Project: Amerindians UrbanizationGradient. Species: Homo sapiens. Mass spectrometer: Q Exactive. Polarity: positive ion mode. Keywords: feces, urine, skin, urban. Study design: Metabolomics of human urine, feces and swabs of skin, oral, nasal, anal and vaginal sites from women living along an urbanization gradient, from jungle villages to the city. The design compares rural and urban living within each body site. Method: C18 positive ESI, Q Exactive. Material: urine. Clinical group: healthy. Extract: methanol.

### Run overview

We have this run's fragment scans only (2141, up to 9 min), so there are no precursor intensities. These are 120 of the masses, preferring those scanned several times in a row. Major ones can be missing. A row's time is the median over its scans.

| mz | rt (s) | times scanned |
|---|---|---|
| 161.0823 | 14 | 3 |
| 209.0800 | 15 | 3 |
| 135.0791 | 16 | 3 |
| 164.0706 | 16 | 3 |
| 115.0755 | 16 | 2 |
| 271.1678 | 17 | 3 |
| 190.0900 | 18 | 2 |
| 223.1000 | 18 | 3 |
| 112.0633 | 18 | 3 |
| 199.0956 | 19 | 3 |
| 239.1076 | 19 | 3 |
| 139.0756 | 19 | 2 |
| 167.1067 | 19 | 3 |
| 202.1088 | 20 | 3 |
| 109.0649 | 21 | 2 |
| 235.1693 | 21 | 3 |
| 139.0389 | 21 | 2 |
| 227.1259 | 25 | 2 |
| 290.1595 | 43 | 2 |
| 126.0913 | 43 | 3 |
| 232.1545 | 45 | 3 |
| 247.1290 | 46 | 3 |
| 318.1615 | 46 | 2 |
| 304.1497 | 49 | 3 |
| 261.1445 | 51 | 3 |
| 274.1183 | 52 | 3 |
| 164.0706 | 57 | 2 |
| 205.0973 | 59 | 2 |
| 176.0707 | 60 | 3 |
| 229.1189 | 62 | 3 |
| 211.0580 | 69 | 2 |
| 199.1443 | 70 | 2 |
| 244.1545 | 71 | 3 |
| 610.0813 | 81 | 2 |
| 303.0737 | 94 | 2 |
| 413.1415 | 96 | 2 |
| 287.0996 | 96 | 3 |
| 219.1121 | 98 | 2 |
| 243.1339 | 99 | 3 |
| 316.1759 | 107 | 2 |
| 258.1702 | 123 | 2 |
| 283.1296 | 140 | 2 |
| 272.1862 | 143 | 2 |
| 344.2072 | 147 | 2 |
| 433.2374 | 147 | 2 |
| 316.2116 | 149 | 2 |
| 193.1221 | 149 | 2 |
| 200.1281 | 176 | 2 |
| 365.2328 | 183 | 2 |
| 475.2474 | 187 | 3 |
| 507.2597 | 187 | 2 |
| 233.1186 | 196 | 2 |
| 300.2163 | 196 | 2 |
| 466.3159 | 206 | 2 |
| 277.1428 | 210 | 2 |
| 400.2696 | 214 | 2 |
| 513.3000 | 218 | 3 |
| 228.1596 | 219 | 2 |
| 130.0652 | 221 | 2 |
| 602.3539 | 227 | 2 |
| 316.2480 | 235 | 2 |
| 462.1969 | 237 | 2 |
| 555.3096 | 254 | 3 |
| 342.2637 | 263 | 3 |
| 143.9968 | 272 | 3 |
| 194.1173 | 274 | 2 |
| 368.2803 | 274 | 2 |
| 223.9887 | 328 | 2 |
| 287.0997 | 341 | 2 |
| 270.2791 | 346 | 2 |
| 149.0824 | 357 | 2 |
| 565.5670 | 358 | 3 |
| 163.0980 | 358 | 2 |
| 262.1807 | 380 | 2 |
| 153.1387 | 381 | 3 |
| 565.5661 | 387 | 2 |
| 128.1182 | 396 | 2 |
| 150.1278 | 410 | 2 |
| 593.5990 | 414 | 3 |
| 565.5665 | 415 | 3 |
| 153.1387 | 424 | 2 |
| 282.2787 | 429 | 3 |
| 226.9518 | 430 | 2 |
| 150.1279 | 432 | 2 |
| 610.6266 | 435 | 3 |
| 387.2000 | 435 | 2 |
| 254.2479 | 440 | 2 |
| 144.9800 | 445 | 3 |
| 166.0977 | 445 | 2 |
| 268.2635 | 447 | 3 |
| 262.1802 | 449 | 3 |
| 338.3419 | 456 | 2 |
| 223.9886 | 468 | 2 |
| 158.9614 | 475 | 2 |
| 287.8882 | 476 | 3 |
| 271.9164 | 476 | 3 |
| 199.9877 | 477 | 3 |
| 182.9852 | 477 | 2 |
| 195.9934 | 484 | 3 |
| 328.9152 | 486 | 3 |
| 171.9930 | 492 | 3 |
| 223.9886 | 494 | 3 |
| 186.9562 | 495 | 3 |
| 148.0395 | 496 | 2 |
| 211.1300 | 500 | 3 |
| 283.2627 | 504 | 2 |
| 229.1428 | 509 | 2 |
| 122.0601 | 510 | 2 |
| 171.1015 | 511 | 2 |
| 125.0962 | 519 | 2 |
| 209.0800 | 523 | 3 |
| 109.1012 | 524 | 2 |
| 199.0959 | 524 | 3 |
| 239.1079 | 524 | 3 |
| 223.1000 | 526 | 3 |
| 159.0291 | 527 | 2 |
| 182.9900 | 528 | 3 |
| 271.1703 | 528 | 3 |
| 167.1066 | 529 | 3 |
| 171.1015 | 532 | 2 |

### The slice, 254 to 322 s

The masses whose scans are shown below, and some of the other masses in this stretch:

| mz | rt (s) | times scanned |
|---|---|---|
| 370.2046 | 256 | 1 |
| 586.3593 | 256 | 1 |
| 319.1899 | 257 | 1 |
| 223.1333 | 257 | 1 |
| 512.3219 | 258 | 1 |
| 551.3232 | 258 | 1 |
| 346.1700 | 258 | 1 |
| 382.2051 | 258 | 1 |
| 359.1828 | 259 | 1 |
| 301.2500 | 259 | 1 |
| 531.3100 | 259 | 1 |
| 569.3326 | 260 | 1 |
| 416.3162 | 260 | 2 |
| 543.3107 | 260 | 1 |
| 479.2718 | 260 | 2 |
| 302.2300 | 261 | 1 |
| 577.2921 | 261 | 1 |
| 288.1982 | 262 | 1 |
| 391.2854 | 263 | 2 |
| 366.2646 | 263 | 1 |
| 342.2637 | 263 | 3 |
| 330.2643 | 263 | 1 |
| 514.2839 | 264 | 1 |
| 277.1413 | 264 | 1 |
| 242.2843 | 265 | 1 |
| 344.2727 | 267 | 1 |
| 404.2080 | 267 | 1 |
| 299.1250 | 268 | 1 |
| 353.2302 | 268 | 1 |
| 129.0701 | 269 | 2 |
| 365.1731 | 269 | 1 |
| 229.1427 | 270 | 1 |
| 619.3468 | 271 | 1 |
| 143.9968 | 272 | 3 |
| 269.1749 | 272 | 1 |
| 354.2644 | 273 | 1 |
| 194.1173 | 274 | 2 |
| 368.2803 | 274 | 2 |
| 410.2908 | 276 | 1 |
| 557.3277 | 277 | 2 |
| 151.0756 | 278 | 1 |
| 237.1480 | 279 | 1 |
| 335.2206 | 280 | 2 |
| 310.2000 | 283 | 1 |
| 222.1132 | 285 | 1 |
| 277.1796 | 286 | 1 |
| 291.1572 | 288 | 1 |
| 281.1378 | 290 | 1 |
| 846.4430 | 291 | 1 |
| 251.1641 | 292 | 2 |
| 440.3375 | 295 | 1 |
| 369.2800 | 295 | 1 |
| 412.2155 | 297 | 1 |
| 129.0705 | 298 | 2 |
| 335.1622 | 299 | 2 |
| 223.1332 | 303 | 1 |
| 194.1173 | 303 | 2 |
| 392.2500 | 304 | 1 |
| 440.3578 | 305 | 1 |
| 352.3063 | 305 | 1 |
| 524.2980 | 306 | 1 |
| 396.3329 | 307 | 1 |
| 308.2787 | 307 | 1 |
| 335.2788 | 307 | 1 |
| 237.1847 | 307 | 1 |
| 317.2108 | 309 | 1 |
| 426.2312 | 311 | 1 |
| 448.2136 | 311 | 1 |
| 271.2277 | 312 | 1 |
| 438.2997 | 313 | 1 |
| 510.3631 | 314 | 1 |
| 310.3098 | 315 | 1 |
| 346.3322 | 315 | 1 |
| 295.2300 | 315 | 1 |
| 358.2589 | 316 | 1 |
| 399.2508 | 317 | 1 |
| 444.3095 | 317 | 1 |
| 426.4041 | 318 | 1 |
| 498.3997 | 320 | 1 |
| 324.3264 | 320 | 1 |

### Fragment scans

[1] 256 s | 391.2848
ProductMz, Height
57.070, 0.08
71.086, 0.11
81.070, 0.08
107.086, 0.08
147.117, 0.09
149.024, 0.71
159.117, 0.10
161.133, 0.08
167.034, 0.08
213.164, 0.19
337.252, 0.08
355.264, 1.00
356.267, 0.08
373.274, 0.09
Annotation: Likely 12-Ketolithocholic acid, CC(CCC(=O)O)C1CCC2C3CCC4CC(O)CCC4(C)C3CC(=O)C12C or a close isomer (C24H38O4, [M+H]+). (p = 0.74). Class: Steroids and steroid derivatives.
Structure candidates for C24H38O4 [M+H]+, most likely first:
- 12-Ketolithocholic acid, CC(CCC(=O)O)C1CCC2C3CCC4CC(O)CCC4(C)C3CC(=O)C12C, p=28%
- 3beta-Hydroxy-11-oxo-5beta-cholan-24-oic Acid, CC(CCC(=O)O)C1CCC2C3CCC4CC(O)CCC4(C)C3C(=O)CC12C, p=12%
- 3alpha,7beta-Dihydroxy-5beta-chol-22-en-24-oic Acid, CC(C=CC(=O)O)C1CCC2C3C(O)CC4CC(O)CCC4(C)C3CCC12C, p=6%
- 7beta-Hydroxy-12-oxo-5beta-cholan-24-oic Acid, CC(CCC(=O)O)C1CCC2C3C(O)CC4CCCCC4(C)C3CC(=O)C12C, p=5%
- something else, p=49%

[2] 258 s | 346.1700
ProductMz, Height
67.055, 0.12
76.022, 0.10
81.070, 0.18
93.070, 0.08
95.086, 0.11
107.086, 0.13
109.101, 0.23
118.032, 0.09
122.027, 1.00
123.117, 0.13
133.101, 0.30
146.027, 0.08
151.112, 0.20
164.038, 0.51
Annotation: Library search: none. Ranked ion formulas (unconfirmed): C16H28NO5S+, score 0.25. Low-mass fragments fit 151.112 C10H15O+, 133.101 C10H13+, 123.117 C9H15+, 109.101 C8H13+, 81.070 C6H9+.

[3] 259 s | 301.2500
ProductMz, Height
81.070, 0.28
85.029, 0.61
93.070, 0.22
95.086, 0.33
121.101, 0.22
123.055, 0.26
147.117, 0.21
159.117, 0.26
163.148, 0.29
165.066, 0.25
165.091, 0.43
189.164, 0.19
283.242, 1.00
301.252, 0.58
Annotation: Best ion formula, uncertain: C21H33O+. (p = 0.76)

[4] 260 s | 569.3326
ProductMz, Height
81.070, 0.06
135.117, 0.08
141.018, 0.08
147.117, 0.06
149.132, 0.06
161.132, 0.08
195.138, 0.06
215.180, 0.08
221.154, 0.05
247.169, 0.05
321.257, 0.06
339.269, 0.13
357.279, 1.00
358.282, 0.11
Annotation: Likely CC(CCC(=O)O)C1CCC2C3C(O)CC4CC(OC5OC(C(=O)O)C(O)C(O)C5O)CCC4(C)C3CCC12C or a close isomer (C30H48O10, [M+H]+). (p = 0.86) Class: Steroids and steroid derivatives.

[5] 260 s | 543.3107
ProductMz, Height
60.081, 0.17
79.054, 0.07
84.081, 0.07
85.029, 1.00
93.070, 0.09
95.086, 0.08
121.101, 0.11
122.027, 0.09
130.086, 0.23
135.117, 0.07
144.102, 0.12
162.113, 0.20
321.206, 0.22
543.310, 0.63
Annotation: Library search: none. Ranked ion formulas (unconfirmed): C27H47N2O7S+, score 0.49. Low-mass fragments fit 144.102 C7H14NO2+, 130.086 C6H12NO2+, 121.101 C9H13+, 85.029 C4H5O2+, 60.081 C3H10N+. Possible markers: 85.029 (the acylcarnitine marker).

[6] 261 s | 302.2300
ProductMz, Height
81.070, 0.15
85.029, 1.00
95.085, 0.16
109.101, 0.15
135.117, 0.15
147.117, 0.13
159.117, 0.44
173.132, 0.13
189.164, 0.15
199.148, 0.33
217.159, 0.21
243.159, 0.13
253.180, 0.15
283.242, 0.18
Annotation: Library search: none. Formula: undetermined. Low-mass fragments fit 95.085 C7H11+, 85.029 C4H5O2+, 81.070 C6H9+.

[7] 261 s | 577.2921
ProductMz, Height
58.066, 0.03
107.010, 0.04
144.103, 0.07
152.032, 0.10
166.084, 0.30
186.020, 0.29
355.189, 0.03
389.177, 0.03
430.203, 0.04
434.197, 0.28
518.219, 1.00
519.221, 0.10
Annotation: Assigned product ions: 518.219 C25H37NNaO7S+, 434.197 C21H33NNaO5S+, 166.084 C7H13NNaO2+, 152.032 C5H7NNaO3+, 144.103 C7H14NO2+, 107.010 C4H4NaO2+. Best ion formula, uncertain: C28H46N2NaO7S+. (p = 0.57)

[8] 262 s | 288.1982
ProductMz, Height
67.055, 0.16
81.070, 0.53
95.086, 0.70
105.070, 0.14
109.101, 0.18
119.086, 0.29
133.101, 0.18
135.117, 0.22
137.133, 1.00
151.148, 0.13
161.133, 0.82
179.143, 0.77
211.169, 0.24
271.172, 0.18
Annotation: Fragment formulas: 179.143 C12H19O+, 161.133 C12H17+, 137.133 C10H17+, 119.086 C9H11+, 95.086 C7H11+, 81.070 C6H9+. Best ion formula, uncertain: C15H30NO2S+. (p = 0.59)

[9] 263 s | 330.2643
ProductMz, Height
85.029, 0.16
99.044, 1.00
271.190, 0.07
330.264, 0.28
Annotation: Assigned product ions: 99.044 C5H7O2+, 85.029 C4H5O2+. Composition C18H36NO4+; not identified further. (p = 1.00) Class: Fatty Acyls.

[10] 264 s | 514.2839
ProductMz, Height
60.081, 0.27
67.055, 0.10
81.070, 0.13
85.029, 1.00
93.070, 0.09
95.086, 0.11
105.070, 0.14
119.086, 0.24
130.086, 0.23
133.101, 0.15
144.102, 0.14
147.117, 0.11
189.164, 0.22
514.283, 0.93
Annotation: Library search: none. Ranked ion formulas (unconfirmed): C26H44NO7S+, score 0.53; C30H41KN3O2+, score 0.38; C22H44NO12+, score 0.08. Low-mass fragments fit 133.101 C10H13+, 119.086 C9H11+, 105.070 C8H9+, 85.029 C4H5O2+, 60.081 C3H10N+. Possible markers: 85.029 (the acylcarnitine marker).

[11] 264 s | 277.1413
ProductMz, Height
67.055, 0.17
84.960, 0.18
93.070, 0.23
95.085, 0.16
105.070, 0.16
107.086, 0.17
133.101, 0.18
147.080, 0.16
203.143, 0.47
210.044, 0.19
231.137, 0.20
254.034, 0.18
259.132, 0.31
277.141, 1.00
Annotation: Best ion formula, uncertain: C14H22NaO4+. (p = 0.68)

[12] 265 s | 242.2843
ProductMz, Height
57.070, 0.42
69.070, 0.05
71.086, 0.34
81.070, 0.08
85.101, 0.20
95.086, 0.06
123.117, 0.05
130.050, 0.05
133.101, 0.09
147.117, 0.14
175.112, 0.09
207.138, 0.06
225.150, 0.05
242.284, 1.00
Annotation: Composition C16H36N+; not identified further. (p = 0.92)

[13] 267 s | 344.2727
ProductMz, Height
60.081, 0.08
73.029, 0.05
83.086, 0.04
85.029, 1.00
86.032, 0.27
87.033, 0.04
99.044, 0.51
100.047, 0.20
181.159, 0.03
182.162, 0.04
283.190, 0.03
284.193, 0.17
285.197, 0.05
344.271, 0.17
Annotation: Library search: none. Formula: undetermined. Low-mass fragments fit 85.029 C4H5O2+, 60.081 C3H10N+. Possible markers: 85.029 (the acylcarnitine marker).

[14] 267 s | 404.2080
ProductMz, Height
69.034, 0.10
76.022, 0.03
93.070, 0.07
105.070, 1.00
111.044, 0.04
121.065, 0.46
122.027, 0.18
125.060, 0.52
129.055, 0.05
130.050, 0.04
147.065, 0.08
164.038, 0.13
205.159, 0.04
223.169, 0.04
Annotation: Assigned ions: 125.060 C7H9O2+, 121.065 C8H9O+, 105.070 C8H9+. Best ion formula, uncertain: C22H30NO6+. (p = 0.52).
Structure candidates for C22H26O6 [M+NH4]+, most likely first:
- Cc1ccc(C2OC3COC(c4ccc(C)cc4)OC3C(C(O)CO)O2)cc1, p=39%
- something else, p=61%

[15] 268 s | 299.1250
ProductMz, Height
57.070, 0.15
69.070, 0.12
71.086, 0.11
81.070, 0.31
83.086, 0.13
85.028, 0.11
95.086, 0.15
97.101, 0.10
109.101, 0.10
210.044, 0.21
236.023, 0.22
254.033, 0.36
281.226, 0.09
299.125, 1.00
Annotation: Best ion formula, uncertain: C16H20NaO4+. Another ion of the same compound would help confirm this. (p = 0.84)

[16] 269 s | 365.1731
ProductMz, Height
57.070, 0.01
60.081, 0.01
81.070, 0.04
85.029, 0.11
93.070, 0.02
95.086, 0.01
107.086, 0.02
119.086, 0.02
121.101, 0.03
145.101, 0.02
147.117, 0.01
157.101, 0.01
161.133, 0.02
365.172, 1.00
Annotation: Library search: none. Formula: undetermined. Low-mass fragments fit 161.133 C12H17+, 121.101 C9H13+, 93.070 C7H9+, 85.029 C4H5O2+, 81.070 C6H9+. Possible markers: 85.029 (the acylcarnitine marker).

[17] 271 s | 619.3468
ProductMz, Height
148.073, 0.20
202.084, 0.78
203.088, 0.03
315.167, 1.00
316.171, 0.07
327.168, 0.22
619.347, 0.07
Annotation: Likely Stercobilinogen, CCC1C(=O)NC(Cc2[nH]c(Cc3[nH]c(CC4NC(=O)C(C)C4CC)c(C)c3CCC(=O)O)c(CCC(=O)O)c2C)C1C (C33H48N4O6, [M+Na]+). (p = 0.77).
Structure candidates for C33H48N4O6 [M+Na]+, most likely first:
- Stercobilinogen, CCC1C(=O)NC(Cc2[nH]c(Cc3[nH]c(CC4NC(=O)C(C)C4CC)c(C)c3CCC(=O)O)c(CCC(=O)O)c2C)C1C, p=77%
- something else, p=23%

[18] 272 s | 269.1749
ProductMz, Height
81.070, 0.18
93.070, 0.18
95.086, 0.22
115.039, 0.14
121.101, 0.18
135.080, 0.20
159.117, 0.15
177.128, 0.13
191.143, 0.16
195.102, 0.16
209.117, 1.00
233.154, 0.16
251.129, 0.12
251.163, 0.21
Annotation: Composition C15H25O4+; not identified further. (p = 1.00)

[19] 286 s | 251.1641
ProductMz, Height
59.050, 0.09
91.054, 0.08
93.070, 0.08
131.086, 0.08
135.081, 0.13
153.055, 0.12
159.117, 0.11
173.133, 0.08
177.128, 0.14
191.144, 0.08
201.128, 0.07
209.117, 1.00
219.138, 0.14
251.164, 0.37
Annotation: Composition C15H23O3+; not identified further. (p = 1.00)

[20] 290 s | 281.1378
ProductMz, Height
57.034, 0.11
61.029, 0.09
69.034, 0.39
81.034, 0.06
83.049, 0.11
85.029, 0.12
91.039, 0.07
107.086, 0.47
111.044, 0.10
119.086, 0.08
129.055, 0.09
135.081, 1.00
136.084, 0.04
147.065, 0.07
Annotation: Assigned ions: 135.081 C9H11O+, 107.086 C8H11+, 85.029 C4H5O2+, 69.034 C4H5O+. Composition C15H21O5+; not identified further. (p = 1.00).
Structure candidates for C15H22O6 [M+H-H2O]+, most likely first:
- Cc1ccc(C2OC(CO)C(O)C(C(O)CO)O2)cc1C, p=27%
- Cc1ccc(C2OCC(O)C(C(O)C(O)CO)O2)cc1C, p=9%
- Cc1ccc(C2OCC(O)C(C(O)C(O)CO)O2)c(C)c1, p=7%
- something else, p=57%

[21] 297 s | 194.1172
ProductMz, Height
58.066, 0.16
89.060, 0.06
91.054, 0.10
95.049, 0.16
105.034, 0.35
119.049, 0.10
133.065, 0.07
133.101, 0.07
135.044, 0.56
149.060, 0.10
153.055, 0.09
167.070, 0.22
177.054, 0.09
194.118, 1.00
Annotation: Composition C11H16NO2+; not identified further. (p = 0.93)

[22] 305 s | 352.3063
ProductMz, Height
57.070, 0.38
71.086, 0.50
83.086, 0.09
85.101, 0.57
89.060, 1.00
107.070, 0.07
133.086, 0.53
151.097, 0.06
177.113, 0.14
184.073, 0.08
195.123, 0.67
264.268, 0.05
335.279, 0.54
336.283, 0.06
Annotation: Fragment formulas: 195.123 C8H19O5+, 85.101 C6H13+. C18H42NO5+; most likely C18H38O5 as [M+NH4]+. No structure assigned. (p = 0.96).
Structure candidates for C18H38O5 [M+NH4]+, most likely first:
- 2-[2-[2-(2-decoxyethoxy)ethoxy]ethoxy]ethanol, CCCCCCCCCCOCCOCCOCCOCCO, p=37%
- 2-[2-[2-[2-(8-methylnonoxy)ethoxy]ethoxy]ethoxy]ethanol, CC(C)CCCCCCCOCCOCCOCCOCCO, p=5%
- something else, p=58%

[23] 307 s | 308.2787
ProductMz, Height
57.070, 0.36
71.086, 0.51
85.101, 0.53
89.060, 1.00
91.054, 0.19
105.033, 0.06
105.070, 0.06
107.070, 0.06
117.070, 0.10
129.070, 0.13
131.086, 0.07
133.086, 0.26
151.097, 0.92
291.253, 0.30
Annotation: C16H38NO4+; most likely C16H34O4 as [M+NH4]+. No structure assigned. (p = 0.94).
Structure candidates for C16H34O4 [M+NH4]+, most likely first:
- 2-[2-(2-decoxyethoxy)ethoxy]ethanol, CCCCCCCCCCOCCOCCOCCO, p=49%
- 2-[2-[2-(8-methylnonoxy)ethoxy]ethoxy]ethanol, CC(C)CCCCCCCOCCOCCOCCO, p=14%
- 2-[2-[2-(3-methylnonoxy)ethoxy]ethoxy]ethanol, CCCCCCC(C)CCOCCOCCOCCO, p=6%
- 2-[2-[2-(7-methylnonoxy)ethoxy]ethoxy]ethanol, CCC(C)CCCCCCOCCOCCOCCO, p=4%
- something else, p=27%

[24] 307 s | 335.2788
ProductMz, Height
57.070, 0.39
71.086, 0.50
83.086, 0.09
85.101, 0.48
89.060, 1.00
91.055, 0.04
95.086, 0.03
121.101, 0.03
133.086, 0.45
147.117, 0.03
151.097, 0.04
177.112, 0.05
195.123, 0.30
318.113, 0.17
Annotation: Appears at about the same time as scan 22, and the two masses fit one molecule, C18H38O5, as [M+NH4]+ there and [M+H]+ here. Fragment formulas: 85.101 C6H13+, 71.086 C5H11+, 57.070 C4H9+. Tentatively 2-[2-[2-(2-decoxyethoxy)ethoxy]ethoxy]ethanol, CCCCCCCCCCOCCOCCOCCOCCO or a related isomer (C18H38O5, [M+H]+). (p = 0.69) Class: Organooxygen compounds.

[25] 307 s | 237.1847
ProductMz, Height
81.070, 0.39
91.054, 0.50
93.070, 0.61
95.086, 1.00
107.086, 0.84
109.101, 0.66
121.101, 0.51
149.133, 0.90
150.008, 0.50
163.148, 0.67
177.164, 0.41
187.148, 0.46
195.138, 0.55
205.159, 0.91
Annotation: Peaks explained: 205.159 C14H21O+, 149.133 C11H17+, 107.086 C8H11+, 95.086 C7H11+. Composition C15H25O2+; not identified further. (p = 1.00)

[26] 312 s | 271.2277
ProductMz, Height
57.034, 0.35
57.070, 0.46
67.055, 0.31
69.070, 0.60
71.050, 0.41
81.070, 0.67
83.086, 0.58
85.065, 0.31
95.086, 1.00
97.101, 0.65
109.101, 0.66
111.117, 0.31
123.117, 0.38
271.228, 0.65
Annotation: Fragment formulas: 109.101 C8H13+, 97.101 C7H13+, 95.086 C7H11+, 81.070 C6H9+. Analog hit: FA 18:2;O | [M+H]+ | delta -26.0157 | -C2H2. Likely C16H30O3, observed as [M+H]+. Most simply C2H2 fewer, position undetermined. The scaffold is a hypothesis.

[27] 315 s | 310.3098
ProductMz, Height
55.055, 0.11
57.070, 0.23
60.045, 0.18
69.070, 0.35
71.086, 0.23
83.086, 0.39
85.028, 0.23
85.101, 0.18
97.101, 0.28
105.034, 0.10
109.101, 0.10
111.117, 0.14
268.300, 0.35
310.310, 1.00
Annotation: Best ion formula, uncertain: C20H40NO+. (p = 0.75)

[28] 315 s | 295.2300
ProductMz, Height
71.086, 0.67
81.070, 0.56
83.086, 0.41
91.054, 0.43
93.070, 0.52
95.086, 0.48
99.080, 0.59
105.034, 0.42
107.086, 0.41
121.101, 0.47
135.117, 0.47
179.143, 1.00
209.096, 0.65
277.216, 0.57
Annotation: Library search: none. Formula: undetermined. Low-mass fragments fit 95.086 C7H11+, 93.070 C7H9+, 91.054 C7H7+, 81.070 C6H9+, 71.086 C5H11+. Possible markers: 91.054 (benzyl or tropylium).

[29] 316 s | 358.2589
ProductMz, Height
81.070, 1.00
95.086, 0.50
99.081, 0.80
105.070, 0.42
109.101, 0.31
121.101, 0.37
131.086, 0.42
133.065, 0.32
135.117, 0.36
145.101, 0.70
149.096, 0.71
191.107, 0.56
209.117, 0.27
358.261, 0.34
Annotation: Peaks explained: 191.107 C12H15O2+, 149.096 C10H13O+, 145.101 C11H13+, 99.081 C6H11O+, 95.086 C7H11+, 81.070 C6H9+. C19H36NO5+; most likely C19H32O5 as [M+NH4]+. No structure assigned. (p = 0.84)

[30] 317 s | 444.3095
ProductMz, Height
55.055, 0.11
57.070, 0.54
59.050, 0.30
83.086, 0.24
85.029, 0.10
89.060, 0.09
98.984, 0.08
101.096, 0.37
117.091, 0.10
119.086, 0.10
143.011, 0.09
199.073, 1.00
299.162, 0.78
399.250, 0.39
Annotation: Assigned ions: 399.250 C18H40O7P+, 299.162 C12H28O6P+, 199.073 C6H16O5P+, 101.096 C6H13O+, 59.050 C3H7O+, 57.070 C4H9+. C20H47NO7P+; most likely C20H43O7P as [M+NH4]+. No structure assigned. (p = 0.86)

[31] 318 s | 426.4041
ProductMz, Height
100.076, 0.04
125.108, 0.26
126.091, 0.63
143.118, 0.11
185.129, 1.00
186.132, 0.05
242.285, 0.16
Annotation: Best ion formula, uncertain: C25H52N3O2+. This scan alone may not settle the call. (p = 0.59)

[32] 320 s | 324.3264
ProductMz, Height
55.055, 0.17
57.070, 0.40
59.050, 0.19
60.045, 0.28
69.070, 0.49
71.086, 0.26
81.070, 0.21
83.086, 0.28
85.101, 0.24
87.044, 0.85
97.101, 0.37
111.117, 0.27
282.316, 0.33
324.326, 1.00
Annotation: Best ion formula, uncertain: C21H42NO+. Another ion of the same compound would help confirm this. (p = 0.55)

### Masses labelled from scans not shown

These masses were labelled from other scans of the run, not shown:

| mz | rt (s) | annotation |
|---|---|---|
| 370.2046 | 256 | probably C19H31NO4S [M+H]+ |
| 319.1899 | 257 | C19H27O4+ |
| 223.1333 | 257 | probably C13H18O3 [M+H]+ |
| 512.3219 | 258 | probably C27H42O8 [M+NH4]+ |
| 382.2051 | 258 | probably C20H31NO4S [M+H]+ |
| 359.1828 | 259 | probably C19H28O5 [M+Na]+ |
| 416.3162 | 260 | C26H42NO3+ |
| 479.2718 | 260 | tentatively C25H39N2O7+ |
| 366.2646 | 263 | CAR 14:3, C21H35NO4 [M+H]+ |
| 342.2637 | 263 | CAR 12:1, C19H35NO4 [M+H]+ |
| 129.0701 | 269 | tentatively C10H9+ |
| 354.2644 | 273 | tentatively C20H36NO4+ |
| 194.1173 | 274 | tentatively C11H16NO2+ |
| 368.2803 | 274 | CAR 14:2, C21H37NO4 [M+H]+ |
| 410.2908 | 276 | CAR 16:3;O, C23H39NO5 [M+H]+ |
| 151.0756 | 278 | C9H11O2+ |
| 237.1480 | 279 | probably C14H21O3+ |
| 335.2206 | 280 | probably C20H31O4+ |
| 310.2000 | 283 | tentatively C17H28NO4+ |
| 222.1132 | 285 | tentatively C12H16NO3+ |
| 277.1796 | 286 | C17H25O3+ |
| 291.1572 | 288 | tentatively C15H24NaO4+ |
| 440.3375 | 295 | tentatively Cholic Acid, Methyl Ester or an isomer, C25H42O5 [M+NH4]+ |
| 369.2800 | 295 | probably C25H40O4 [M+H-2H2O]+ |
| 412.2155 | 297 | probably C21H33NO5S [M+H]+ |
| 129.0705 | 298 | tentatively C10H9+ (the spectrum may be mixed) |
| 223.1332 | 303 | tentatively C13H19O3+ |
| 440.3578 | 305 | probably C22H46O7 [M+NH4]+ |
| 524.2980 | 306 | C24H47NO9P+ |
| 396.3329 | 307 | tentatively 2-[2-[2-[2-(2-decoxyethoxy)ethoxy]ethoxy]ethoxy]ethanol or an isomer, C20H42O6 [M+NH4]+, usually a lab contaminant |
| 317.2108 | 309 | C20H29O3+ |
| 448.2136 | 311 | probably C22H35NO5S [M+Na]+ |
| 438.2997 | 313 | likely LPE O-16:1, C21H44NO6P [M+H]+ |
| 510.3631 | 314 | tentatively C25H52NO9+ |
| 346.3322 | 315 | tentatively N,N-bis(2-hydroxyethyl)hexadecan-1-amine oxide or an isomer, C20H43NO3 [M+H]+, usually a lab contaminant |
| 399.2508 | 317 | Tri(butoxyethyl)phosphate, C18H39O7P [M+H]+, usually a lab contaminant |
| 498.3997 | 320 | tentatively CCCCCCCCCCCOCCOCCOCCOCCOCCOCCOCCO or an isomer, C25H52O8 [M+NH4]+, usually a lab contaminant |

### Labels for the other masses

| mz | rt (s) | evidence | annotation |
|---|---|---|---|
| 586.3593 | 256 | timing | probably [M+NH4]+ of the molecule that gives 569.3326 (C30H48O10) |
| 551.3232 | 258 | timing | probably [M+H-H2O]+ of the molecule that gives 569.3326 (C30H48O10) |
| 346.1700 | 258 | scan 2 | unlabelled |
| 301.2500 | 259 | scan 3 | tentatively C21H33O+ |
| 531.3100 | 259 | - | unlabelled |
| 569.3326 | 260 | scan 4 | likely CC(CCC(=O)O)C1CCC2C3C(O)CC4CC(OC5OC(C(=O)O)C(O)C(O)C5O)CCC4(C)C3CCC12C or an isomer, C30H48O10 [M+H]+ |
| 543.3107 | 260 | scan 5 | unlabelled |
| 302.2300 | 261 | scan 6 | unlabelled |
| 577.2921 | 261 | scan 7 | tentatively C28H46N2NaO7S+ |
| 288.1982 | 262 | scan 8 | tentatively C15H30NO2S+ |
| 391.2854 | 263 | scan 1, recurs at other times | likely 12-Ketolithocholic acid or an isomer, C24H38O4 [M+H]+ (perhaps background, or a peak's tail) |
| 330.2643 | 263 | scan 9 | C18H36NO4+ |
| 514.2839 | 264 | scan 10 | unlabelled |
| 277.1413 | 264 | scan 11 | tentatively C14H22NaO4+ |
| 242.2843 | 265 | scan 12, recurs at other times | C16H36N+ (perhaps background, or a peak's tail) |
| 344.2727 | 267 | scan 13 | unlabelled |
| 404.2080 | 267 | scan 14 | tentatively C22H30NO6+ |
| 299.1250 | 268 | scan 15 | tentatively C16H20NaO4+ |
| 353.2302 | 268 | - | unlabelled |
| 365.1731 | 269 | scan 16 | unlabelled |
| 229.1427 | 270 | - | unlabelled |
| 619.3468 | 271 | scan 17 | likely Stercobilinogen, C33H48N4O6 [M+Na]+ |
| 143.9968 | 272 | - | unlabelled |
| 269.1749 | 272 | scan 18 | C15H25O4+ |
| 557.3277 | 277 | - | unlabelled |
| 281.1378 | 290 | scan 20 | C15H21O5+ |
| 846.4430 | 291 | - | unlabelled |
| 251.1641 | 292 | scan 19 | C15H23O3+ |
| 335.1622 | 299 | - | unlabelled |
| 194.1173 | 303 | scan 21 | C11H16NO2+ |
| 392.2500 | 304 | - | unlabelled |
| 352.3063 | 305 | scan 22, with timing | probably [M+NH4]+ of the molecule that gives 335.2788 (C18H38O5), usually a lab contaminant |
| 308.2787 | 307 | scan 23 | probably C16H34O4 [M+NH4]+ |
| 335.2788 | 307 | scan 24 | tentatively 2-[2-[2-(2-decoxyethoxy)ethoxy]ethoxy]ethanol or an isomer, C18H38O5 [M+H]+, usually a lab contaminant |
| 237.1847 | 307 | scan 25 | C15H25O2+ |
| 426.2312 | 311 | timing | probably [M+H]+ of the molecule that gives 448.2136 (C22H35NO5S) |
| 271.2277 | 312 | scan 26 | probably C16H30O3 [M+H]+ |
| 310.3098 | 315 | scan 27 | tentatively C20H40NO+ |
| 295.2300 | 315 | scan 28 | unlabelled |
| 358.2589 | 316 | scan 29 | probably C19H32O5 [M+NH4]+ |
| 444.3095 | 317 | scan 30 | probably C20H43O7P [M+NH4]+ |
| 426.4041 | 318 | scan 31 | tentatively C25H52N3O2+ |
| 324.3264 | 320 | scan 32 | tentatively C21H42NO+ |

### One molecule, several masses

- At 260 s, 3 masses probably come from one molecule, likely CC(CCC(=O)O)C1CCC2C3C(O)CC4CC(OC5OC(C(=O)O)C(O)C(O)C5O)CCC4(C)C3CCC12C or an isomer (C30H48O10): 569.3326 [M+H]+, 586.3593 [M+NH4]+ and 551.3232 [M+H-H2O]+.
- At 307 s, 2 masses probably come from one molecule, tentatively 2-[2-[2-(2-decoxyethoxy)ethoxy]ethoxy]ethanol or an isomer (C18H38O5), usually a lab contaminant: 335.2788 [M+H]+ and 352.3063 [M+NH4]+.
- At 311 s, 2 masses probably come from one molecule, C22H35NO5S: 448.2136 [M+Na]+ and 426.2312 [M+H]+.